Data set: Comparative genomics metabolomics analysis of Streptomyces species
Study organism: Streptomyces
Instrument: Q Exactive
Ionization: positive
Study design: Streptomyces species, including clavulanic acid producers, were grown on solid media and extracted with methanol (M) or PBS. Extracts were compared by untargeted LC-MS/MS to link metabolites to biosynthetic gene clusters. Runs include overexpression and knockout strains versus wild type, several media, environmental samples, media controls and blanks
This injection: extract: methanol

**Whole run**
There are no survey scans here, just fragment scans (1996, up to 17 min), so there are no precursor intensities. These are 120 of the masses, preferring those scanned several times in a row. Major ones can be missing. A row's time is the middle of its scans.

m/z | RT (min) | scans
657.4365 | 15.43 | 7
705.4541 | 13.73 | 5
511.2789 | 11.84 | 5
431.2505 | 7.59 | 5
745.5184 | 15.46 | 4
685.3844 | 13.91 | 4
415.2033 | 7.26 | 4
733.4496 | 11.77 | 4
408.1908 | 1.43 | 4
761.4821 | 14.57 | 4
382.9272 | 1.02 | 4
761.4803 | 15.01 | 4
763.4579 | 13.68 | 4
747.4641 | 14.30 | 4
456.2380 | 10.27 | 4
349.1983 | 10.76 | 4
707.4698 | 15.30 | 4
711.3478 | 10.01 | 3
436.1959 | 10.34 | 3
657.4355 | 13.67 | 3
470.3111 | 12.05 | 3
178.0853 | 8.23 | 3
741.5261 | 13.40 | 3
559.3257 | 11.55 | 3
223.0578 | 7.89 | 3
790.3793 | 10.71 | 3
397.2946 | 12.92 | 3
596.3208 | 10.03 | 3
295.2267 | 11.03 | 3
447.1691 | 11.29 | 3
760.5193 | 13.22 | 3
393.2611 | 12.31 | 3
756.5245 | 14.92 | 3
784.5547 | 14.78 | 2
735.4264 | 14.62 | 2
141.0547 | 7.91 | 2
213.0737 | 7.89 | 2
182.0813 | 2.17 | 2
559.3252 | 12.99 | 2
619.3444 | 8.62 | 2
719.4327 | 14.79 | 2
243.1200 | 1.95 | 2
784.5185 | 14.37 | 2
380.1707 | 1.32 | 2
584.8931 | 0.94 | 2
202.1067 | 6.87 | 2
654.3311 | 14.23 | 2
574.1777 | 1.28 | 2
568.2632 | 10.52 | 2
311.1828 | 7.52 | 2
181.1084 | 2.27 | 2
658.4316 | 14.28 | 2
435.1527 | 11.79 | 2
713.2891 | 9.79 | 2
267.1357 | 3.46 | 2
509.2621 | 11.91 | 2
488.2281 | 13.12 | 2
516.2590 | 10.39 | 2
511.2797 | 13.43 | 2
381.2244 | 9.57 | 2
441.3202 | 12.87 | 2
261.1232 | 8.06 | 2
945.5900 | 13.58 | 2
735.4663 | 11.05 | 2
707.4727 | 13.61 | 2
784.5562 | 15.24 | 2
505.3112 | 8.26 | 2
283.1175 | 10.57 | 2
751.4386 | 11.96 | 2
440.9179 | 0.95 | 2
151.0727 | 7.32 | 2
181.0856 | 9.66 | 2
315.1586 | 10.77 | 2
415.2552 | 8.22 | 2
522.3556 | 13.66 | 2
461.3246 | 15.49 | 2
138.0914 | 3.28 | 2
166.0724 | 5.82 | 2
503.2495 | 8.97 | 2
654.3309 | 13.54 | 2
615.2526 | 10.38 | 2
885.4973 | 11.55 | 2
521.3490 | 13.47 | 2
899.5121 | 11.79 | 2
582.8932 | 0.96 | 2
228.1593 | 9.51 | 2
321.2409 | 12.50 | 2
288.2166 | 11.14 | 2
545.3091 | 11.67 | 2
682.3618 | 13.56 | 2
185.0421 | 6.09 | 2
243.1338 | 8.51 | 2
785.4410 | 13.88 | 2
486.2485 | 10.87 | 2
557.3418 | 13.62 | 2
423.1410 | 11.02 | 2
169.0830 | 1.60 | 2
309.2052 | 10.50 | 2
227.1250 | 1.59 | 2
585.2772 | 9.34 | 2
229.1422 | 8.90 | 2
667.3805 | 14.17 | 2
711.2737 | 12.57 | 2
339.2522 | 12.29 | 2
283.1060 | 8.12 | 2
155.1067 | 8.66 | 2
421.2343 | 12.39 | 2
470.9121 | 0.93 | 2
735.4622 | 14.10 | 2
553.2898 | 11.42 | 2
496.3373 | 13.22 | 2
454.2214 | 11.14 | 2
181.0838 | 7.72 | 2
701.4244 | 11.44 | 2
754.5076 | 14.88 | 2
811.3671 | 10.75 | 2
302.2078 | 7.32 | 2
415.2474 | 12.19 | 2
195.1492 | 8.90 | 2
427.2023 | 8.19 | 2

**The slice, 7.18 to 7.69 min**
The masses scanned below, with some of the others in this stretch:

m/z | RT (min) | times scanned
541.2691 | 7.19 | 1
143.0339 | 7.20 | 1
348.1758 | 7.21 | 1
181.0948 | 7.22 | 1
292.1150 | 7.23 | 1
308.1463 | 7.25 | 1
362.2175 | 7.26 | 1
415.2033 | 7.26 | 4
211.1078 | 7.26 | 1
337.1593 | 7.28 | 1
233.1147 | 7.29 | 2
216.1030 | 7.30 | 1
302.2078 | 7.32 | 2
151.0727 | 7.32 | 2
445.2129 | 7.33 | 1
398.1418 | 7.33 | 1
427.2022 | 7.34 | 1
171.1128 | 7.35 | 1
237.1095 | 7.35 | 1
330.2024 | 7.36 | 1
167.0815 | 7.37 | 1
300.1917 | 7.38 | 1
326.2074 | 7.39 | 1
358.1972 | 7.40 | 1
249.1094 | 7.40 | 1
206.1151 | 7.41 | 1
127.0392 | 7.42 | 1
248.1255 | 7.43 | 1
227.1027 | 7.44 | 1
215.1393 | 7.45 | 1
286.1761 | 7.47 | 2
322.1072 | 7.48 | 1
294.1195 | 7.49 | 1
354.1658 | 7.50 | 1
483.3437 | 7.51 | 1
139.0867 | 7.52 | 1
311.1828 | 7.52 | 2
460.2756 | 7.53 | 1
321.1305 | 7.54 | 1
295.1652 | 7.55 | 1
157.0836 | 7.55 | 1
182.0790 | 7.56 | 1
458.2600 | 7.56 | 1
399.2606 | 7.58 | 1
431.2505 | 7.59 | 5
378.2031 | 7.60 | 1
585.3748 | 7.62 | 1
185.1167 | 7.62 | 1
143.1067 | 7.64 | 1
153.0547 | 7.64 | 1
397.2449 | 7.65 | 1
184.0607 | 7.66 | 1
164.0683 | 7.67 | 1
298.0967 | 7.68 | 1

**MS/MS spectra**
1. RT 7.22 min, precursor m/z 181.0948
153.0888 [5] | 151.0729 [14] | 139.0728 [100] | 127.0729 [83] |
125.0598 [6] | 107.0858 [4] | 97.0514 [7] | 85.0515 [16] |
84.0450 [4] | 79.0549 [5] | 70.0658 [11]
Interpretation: Tentative formulas, best first: C7H14N2NaO2+ 0.13. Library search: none.

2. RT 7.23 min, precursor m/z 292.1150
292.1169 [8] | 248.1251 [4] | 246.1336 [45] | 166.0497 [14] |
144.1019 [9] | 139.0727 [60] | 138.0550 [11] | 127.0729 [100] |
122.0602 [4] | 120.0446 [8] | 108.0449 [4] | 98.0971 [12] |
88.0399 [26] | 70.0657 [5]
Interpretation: Fragments with one fitting formula: 144.1019 C7H14NO2+, 138.0550 C7H8NO2+, 98.0971 C6H12N+, 88.0399 C3H6NO2+, 70.0657 C4H8N+. No confident formula. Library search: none.

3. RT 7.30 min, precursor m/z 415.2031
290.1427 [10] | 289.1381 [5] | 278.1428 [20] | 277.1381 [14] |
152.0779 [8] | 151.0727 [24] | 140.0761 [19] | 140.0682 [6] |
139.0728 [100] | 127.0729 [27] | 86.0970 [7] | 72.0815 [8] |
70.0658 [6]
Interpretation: Fragments with one fitting formula: 86.0970 C5H12N+, 72.0815 C4H10N+, 70.0658 C4H8N+. No confident formula. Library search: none.

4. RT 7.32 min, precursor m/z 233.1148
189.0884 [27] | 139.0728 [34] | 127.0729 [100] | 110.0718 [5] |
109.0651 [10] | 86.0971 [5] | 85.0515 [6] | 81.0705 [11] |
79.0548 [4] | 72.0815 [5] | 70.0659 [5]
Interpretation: Best ion formula, uncertain: C10H13N6O+. Estimated probability 0.59.
Assigned peaks:
- 70.0659: C4H8N+
- 72.0815: C4H10N+
- 79.0548: C6H7+
- 81.0705: C6H9+
- 110.0718: C5H8N3+
- 189.0884: C8H9N6+ loss of C2H4O

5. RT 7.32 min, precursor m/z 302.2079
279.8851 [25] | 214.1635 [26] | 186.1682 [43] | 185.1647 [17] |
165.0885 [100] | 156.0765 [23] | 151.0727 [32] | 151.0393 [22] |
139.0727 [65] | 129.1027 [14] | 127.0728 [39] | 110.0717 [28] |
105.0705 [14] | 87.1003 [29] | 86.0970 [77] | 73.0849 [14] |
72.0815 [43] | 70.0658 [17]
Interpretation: The ion is C14H28N3O4+. A better scan would help confirm this.

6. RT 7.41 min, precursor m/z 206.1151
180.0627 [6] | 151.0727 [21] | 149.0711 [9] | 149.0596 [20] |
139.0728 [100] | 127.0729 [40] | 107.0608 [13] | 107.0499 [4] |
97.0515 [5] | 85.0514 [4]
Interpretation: Best ion formula, uncertain: C8H12N7+. Estimated probability 0.51.

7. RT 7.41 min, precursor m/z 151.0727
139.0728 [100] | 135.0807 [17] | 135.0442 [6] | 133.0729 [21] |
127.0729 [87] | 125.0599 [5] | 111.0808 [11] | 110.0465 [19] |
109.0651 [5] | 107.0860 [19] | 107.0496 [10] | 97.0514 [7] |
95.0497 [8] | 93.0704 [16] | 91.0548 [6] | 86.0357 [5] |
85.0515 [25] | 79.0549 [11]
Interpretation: Fragments with one fitting formula: 111.0808 C7H11O+, 109.0651 C7H9O+, 107.0496 C7H7O+, 97.0514 C3H5N4+, 95.0497 C6H7O+, 79.0549 C6H7+. No confident formula. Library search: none.

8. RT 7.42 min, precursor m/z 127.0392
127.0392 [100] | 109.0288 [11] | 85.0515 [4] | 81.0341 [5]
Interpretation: The ion is C6H7O3+. Estimated probability 1.00. Class: Phenols. May be an in-source fragment.
Assigned peaks:
- 81.0341: C5H5O+ loss of CH2O2
- 109.0288: C6H5O2+ loss of H2O
- 127.0392: C6H7O3+ precursor

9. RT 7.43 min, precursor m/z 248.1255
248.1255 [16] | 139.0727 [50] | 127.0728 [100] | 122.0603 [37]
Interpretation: Fragments with one fitting formula: 122.0603 C7H8NO+. Tentative formulas, best first: C12H19NNaO3+ 0.10. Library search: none.

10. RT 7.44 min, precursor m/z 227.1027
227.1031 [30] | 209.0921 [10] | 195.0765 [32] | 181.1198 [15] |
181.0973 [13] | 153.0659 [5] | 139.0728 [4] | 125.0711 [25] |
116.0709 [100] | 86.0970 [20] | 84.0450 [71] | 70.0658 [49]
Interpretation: The ion is C10H15N2O4+. Estimated probability 1.00. Class: Carboxylic acids and derivatives.
Assigned peaks:
- 70.0658: C4H8N+
- 84.0450: C4H6NO+
- 86.0970: C5H12N+
- 116.0709: C5H10NO2+
- 125.0711: C6H9N2O+
- 153.0659: C7H9N2O2+ loss of C3H6O2
- 181.0973: C9H13N2O2+ loss of CH2O2
- 195.0765: C9H11N2O3+ loss of CH4O
- 209.0921: C10H13N2O3+ loss of H2O
- 227.1031: C10H15N2O4+ precursor

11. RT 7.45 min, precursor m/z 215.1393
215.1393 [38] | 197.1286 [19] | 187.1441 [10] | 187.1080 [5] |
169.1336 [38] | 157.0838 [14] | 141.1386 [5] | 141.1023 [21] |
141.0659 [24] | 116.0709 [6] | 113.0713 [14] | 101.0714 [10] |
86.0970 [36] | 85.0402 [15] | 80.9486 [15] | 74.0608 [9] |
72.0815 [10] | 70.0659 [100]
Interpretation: Likely formula C10H18N2O3 ([M+H]+, ion C10H19N2O3+). Estimated probability 0.91.
Structure candidates for C10H18N2O3 [M+H]+, most likely first:
- H-Pro-Val-OH, CC(C)C(NC(=O)C1CCCN1)C(=O)O (0.04)
- CC(C)CC1NC(C(C)C(=O)O)NC1=O (0.04)
- CC(C)CC1NC(=O)C(C(C)O)NC1=O (0.03)
- not listed (0.89)
Assigned peaks:
- 70.0659: C4H8N+
- 72.0815: C4H10N+
- 74.0608: C3H8NO+
- 85.0402: C3H5N2O+
- 86.0970: C5H12N+
- 101.0714: C4H9N2O+
- 113.0713: C5H9N2O+
- 116.0709: C5H10NO2+ loss of C5H9NO
- 141.0659: C6H9N2O2+ loss of C4H10O
- 141.1023: C7H13N2O+ loss of C3H6O2
- 141.1386: C8H17N2+ loss of C2H2O3
- 169.1336: C9H17N2O+ loss of CH2O2
- 187.1080: C8H15N2O3+ loss of C2H4
- 187.1441: C9H19N2O2+ loss of CO
- 197.1286: C10H17N2O2+ loss of H2O
- 215.1393: C10H19N2O3+ precursor

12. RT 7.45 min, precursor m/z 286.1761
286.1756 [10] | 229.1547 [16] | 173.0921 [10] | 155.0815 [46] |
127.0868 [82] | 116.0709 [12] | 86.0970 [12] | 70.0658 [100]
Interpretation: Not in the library, but it fragments like diprotin A (CCC(C)C(N)C(=O)N1CCCC1C(=O)NC(C(=O)O)C(C)CC) offset by -56.0626 = -C4H8. That gives C13H23N3O4 ([M+H]+). The link is tentative.
Assigned peaks:
- 70.0658: C4H8N+
- 86.0970: C5H12N+
- 116.0709: C5H10NO2+
- 127.0868: C6H11N2O+
- 155.0815: C7H11N2O2+
- 173.0921: C7H13N2O3+
- 229.1547: C11H21N2O3+ loss of C2H3NO
- 286.1756: C13H24N3O4+ precursor

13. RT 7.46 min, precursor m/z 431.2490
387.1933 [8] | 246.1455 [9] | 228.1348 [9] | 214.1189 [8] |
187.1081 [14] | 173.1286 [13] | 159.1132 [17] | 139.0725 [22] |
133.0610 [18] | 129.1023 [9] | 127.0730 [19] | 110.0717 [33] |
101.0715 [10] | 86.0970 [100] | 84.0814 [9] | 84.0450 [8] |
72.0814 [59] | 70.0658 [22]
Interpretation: Fragments with one fitting formula: 173.1286 C8H17N2O2+, 159.1132 C7H15N2O2+, 129.1023 C6H13N2O+, 110.0717 C5H8N3+, 101.0715 C4H9N2O+, 86.0970 C5H12N+, 84.0814 C5H10N+, 84.0450 C4H6NO+, 72.0814 C4H10N+, 70.0658 C4H8N+. No confident formula. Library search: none.

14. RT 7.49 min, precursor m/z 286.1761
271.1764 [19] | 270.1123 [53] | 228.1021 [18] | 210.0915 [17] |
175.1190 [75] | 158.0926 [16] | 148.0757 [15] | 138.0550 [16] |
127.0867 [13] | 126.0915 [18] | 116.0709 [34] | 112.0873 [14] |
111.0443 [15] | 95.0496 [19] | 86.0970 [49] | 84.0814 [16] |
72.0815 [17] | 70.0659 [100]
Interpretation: Likely formula C13H23N3O4 ([M+H]+, ion C13H24N3O4+). A better scan would help confirm this. Estimated probability 0.92.
Assigned peaks:
- 70.0659: C4H8N+
- 72.0815: C4H10N+
- 84.0814: C5H10N+
- 86.0970: C5H12N+
- 95.0496: C6H7O+
- 111.0443: C6H7O2+
- 112.0873: C5H10N3+
- 116.0709: C5H10NO2+
- 126.0915: C7H12NO+
- 127.0867: C6H11N2O+
- 138.0550: C7H8NO2+
- 148.0757: C9H10NO+
- 158.0926: C6H12N3O2+

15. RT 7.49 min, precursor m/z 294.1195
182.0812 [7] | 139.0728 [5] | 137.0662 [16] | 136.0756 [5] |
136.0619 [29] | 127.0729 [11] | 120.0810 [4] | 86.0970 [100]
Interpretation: Tentative formulas, best first: C12H16N5O4+ 0.88. If right, neutral C12H15N5O4, [M+H]+. Under C12H16N5O4+: assigned ions: 182.0812 C9H12NO3+, 136.0756 C8H10NO+, 136.0619 C5H6N5+, 120.0810 C8H10N+, 86.0970 C5H12N+. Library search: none.

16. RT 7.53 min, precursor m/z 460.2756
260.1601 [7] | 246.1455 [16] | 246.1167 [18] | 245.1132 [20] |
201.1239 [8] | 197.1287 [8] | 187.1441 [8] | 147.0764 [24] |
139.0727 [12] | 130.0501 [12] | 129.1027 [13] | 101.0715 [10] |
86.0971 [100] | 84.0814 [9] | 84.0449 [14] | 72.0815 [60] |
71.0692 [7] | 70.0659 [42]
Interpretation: Best ion formula, uncertain: C20H38N5O7+. A better scan would help confirm this. Estimated probability 0.58.
Assigned peaks:
- 70.0659: C4H8N+
- 72.0815: C4H10N+
- 84.0449: C4H6NO+
- 84.0814: C5H10N+
- 86.0971: C5H12N+
- 101.0715: C4H9N2O+
- 129.1027: C6H13N2O+
- 130.0501: C5H8NO3+
- 147.0764: C5H11N2O3+
- 187.1441: C9H19N2O2+
- 197.1287: C10H17N2O2+
- 201.1239: C9H17N2O3+
- 245.1132: C10H17N2O5+
- 246.1455: C10H20N3O4+
- 260.1601: C11H22N3O4+

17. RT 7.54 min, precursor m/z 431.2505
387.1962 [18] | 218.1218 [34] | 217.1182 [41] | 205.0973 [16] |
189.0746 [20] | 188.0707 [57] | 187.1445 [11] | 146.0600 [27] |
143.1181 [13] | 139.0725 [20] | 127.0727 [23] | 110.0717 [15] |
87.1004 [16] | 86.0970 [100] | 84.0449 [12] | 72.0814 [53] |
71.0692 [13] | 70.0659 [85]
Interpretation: [M+H]+ of C19H34N4O7; a weak lead is CCC(C)C(N)C(=O)NC(C)C(=O)NC(C(=O)NC(CCC(=O)O)C(=O)O)C(C)C or something close to it. A better scan would help confirm this. Estimated probability 0.50.
Assigned peaks:
- 70.0659: C4H8N+
- 72.0814: C4H10N+
- 84.0449: C4H6NO+
- 86.0970: C5H12N+
- 110.0717: C5H8N3+
- 139.0725: C3H11N2O4+
- 143.1181: C7H15N2O+
- 146.0600: C9H8NO+
- 187.1445: C9H19N2O2+
- 188.0707: C11H10NO2+
- 205.0973: C11H13N2O2+
- 217.1182: C9H17N2O4+

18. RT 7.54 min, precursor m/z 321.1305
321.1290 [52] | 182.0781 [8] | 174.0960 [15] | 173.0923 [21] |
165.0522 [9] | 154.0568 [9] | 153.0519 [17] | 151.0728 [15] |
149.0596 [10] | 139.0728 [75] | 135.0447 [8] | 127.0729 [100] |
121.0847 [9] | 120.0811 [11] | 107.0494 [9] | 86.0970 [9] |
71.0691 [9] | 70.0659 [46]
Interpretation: Fragments with one fitting formula: 173.0923 C7H13N2O3+, 120.0811 C8H10N+, 107.0494 C7H7O+, 86.0970 C5H12N+. No confident formula. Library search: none.

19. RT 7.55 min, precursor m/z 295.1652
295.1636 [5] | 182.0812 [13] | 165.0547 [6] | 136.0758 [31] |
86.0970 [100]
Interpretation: [M+H]+ of C15H22N2O4; a weak lead is H-Leu-Tyr-OH, CC(C)CC(N)C(=O)NC(Cc1ccc(O)cc1)C(=O)O or something close to it. Estimated probability 0.65. Class: Carboxylic acids and derivatives.
Assigned peaks:
- 86.0970: C5H12N+
- 136.0758: C8H10NO+
- 165.0547: C9H9O3+
- 182.0812: C9H12NO3+
- 295.1636: C15H23N2O4+ precursor

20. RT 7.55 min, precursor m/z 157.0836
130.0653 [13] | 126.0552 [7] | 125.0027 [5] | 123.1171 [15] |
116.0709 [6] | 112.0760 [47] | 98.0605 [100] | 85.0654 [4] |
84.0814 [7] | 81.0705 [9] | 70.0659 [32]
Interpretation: Fragments with one fitting formula: 126.0552 C6H8NO2+, 116.0709 C5H10NO2+, 112.0760 C6H10NO+, 98.0605 C5H8NO+, 84.0814 C5H10N+. No confident formula. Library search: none.

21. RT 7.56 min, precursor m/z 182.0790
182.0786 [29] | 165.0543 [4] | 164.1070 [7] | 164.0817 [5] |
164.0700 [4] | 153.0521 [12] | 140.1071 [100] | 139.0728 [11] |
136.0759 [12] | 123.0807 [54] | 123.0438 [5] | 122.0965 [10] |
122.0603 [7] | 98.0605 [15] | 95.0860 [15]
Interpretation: Best ion formula, uncertain: C7H13NNaO3+. A better scan would help confirm this. Much of the strong signal is not assigned to this ion.

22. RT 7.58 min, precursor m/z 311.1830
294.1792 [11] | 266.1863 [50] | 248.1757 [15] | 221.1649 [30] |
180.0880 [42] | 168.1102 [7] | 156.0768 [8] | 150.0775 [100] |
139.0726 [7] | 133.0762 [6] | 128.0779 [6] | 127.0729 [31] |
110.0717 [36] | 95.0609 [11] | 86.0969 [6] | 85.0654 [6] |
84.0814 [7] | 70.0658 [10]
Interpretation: Fragments with one fitting formula: 156.0768 C6H10N3O2+, 150.0775 C6H8N5+, 133.0762 C8H9N2+, 110.0717 C5H8N3+, 95.0609 C5H7N2+, 86.0969 C5H12N+, 85.0654 C5H9O+, 84.0814 C5H10N+, 70.0658 C4H8N+. Tentative formulas, best first: C13H23N6O3+ 0.11. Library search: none.

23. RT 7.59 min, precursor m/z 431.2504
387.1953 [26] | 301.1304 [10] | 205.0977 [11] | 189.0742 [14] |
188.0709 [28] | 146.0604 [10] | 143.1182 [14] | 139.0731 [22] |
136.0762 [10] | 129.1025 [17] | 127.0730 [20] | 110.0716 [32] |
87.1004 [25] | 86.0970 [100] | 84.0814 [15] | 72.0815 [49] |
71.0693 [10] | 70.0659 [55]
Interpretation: [M+H]+ of C19H34N4O7; a weak lead is CCC(C)C(N)C(=O)NC(C)C(=O)NC(C(=O)NC(CCC(=O)O)C(=O)O)C(C)C or something close to it. A better scan would help confirm this. Estimated probability 0.50.
Assigned peaks:
- 70.0659: C4H8N+
- 72.0815: C4H10N+
- 84.0814: C5H10N+
- 86.0970: C5H12N+
- 110.0716: C5H8N3+
- 129.1025: C6H13N2O+
- 136.0762: C8H10NO+
- 143.1182: C7H15N2O+
- 146.0604: C9H8NO+
- 188.0709: C11H10NO2+
- 205.0977: C11H13N2O2+

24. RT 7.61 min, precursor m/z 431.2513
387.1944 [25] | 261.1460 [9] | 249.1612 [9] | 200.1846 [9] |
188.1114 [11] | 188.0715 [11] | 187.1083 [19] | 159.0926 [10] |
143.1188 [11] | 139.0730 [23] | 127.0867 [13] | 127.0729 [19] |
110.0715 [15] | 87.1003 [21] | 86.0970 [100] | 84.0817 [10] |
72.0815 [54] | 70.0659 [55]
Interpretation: Fragments with one fitting formula: 127.0867 C6H11N2O+, 110.0715 C5H8N3+, 86.0970 C5H12N+, 72.0815 C4H10N+. No confident formula. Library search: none.

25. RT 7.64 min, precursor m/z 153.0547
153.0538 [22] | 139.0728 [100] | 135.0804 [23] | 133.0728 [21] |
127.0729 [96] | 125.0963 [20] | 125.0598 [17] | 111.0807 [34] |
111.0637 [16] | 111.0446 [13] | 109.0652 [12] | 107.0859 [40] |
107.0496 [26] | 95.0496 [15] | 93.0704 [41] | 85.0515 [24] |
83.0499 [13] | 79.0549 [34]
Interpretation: The ion is C8H9O3+.

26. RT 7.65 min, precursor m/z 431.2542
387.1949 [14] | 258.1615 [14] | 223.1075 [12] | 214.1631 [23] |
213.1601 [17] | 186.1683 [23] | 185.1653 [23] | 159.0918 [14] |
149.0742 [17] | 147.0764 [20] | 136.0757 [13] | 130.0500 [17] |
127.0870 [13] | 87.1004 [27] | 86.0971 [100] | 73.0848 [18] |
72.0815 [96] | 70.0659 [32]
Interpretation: Fragments with one fitting formula: 159.0918 C10H11N2+, 147.0764 C5H11N2O3+, 136.0757 C8H10NO+, 130.0500 C5H8NO3+, 127.0870 C6H11N2O+, 86.0971 C5H12N+. No confident formula. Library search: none.

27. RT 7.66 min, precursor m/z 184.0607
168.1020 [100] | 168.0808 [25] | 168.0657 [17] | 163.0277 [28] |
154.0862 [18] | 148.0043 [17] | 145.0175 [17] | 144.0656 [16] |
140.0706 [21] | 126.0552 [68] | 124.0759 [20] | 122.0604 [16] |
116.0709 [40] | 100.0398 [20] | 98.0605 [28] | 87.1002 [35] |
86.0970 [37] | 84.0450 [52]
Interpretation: The ion is C8H10NO4+. A better scan would help confirm this. Estimated probability 0.95.
Assigned peaks:
- 84.0450: C4H6NO+
- 98.0605: C5H8NO+ loss of C3H2O3
- 100.0398: C4H6NO2+ loss of C4H4O2
- 122.0604: C7H8NO+ loss of CH2O3
- 126.0552: C6H8NO2+ loss of C2H2O2
- 140.0706: C7H10NO2+ loss of CO2

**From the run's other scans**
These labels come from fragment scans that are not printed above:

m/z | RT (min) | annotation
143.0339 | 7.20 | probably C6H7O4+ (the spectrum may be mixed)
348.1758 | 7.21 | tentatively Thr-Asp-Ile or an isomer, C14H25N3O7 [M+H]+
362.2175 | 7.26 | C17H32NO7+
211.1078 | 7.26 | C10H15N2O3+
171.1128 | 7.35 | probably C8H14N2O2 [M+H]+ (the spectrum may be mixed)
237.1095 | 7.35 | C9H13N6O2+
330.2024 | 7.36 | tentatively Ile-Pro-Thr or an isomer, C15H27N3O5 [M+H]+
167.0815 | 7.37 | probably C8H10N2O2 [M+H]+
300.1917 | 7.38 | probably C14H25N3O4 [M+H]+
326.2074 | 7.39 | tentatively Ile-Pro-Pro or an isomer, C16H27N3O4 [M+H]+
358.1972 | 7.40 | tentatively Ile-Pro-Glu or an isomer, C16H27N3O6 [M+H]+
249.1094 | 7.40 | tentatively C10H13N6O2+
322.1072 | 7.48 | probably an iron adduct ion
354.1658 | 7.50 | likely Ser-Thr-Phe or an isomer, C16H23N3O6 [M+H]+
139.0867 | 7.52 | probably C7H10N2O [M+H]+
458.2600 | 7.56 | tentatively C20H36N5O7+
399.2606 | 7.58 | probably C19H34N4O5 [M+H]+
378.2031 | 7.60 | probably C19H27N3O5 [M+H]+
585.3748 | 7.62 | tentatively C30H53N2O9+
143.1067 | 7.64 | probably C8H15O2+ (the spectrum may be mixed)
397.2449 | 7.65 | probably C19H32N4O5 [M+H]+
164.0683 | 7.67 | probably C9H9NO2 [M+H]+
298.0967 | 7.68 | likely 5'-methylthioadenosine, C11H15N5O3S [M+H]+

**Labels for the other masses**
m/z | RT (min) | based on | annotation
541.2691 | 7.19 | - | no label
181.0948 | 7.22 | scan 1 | no label
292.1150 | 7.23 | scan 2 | no label
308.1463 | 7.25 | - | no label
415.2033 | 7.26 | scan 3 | no label
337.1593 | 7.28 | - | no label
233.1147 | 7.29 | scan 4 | tentatively C10H13N6O+
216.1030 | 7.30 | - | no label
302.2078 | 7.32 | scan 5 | probably C14H28N3O4+
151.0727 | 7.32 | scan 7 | no label
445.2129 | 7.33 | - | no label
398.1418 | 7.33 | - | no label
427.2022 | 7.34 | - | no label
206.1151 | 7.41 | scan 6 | tentatively C8H12N7+
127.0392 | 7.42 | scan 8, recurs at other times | C6H7O3+ (perhaps background, or a peak's tail)
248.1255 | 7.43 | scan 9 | no label
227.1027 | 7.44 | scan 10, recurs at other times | C10H15N2O4+ (perhaps background, or a peak's tail)
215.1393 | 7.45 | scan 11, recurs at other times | probably C10H18N2O3 [M+H]+ (perhaps background, or a peak's tail)
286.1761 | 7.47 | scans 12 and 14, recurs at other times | probably C13H23N3O4 [M+H]+ (perhaps background, or a peak's tail)
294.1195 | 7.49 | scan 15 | no label
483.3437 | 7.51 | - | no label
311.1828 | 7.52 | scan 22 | no label
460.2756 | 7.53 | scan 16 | tentatively C20H38N5O7+
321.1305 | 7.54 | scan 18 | no label
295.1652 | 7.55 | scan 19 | tentatively H-Leu-Tyr-OH or an isomer, C15H22N2O4 [M+H]+
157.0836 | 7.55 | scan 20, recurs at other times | no label (perhaps background, or a peak's tail)
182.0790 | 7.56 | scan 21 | tentatively C7H13NNaO3+ (the spectrum may be mixed)
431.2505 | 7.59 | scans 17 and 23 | tentatively CCC(C)C(N)C(=O)NC(C)C(=O)NC(C(=O)NC(CCC(=O)O)C(=O)O)C(C)C or an isomer, C19H34N4O7 [M+H]+
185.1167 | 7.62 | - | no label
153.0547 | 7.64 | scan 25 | probably C8H9O3+
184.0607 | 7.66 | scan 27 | probably C8H10NO4+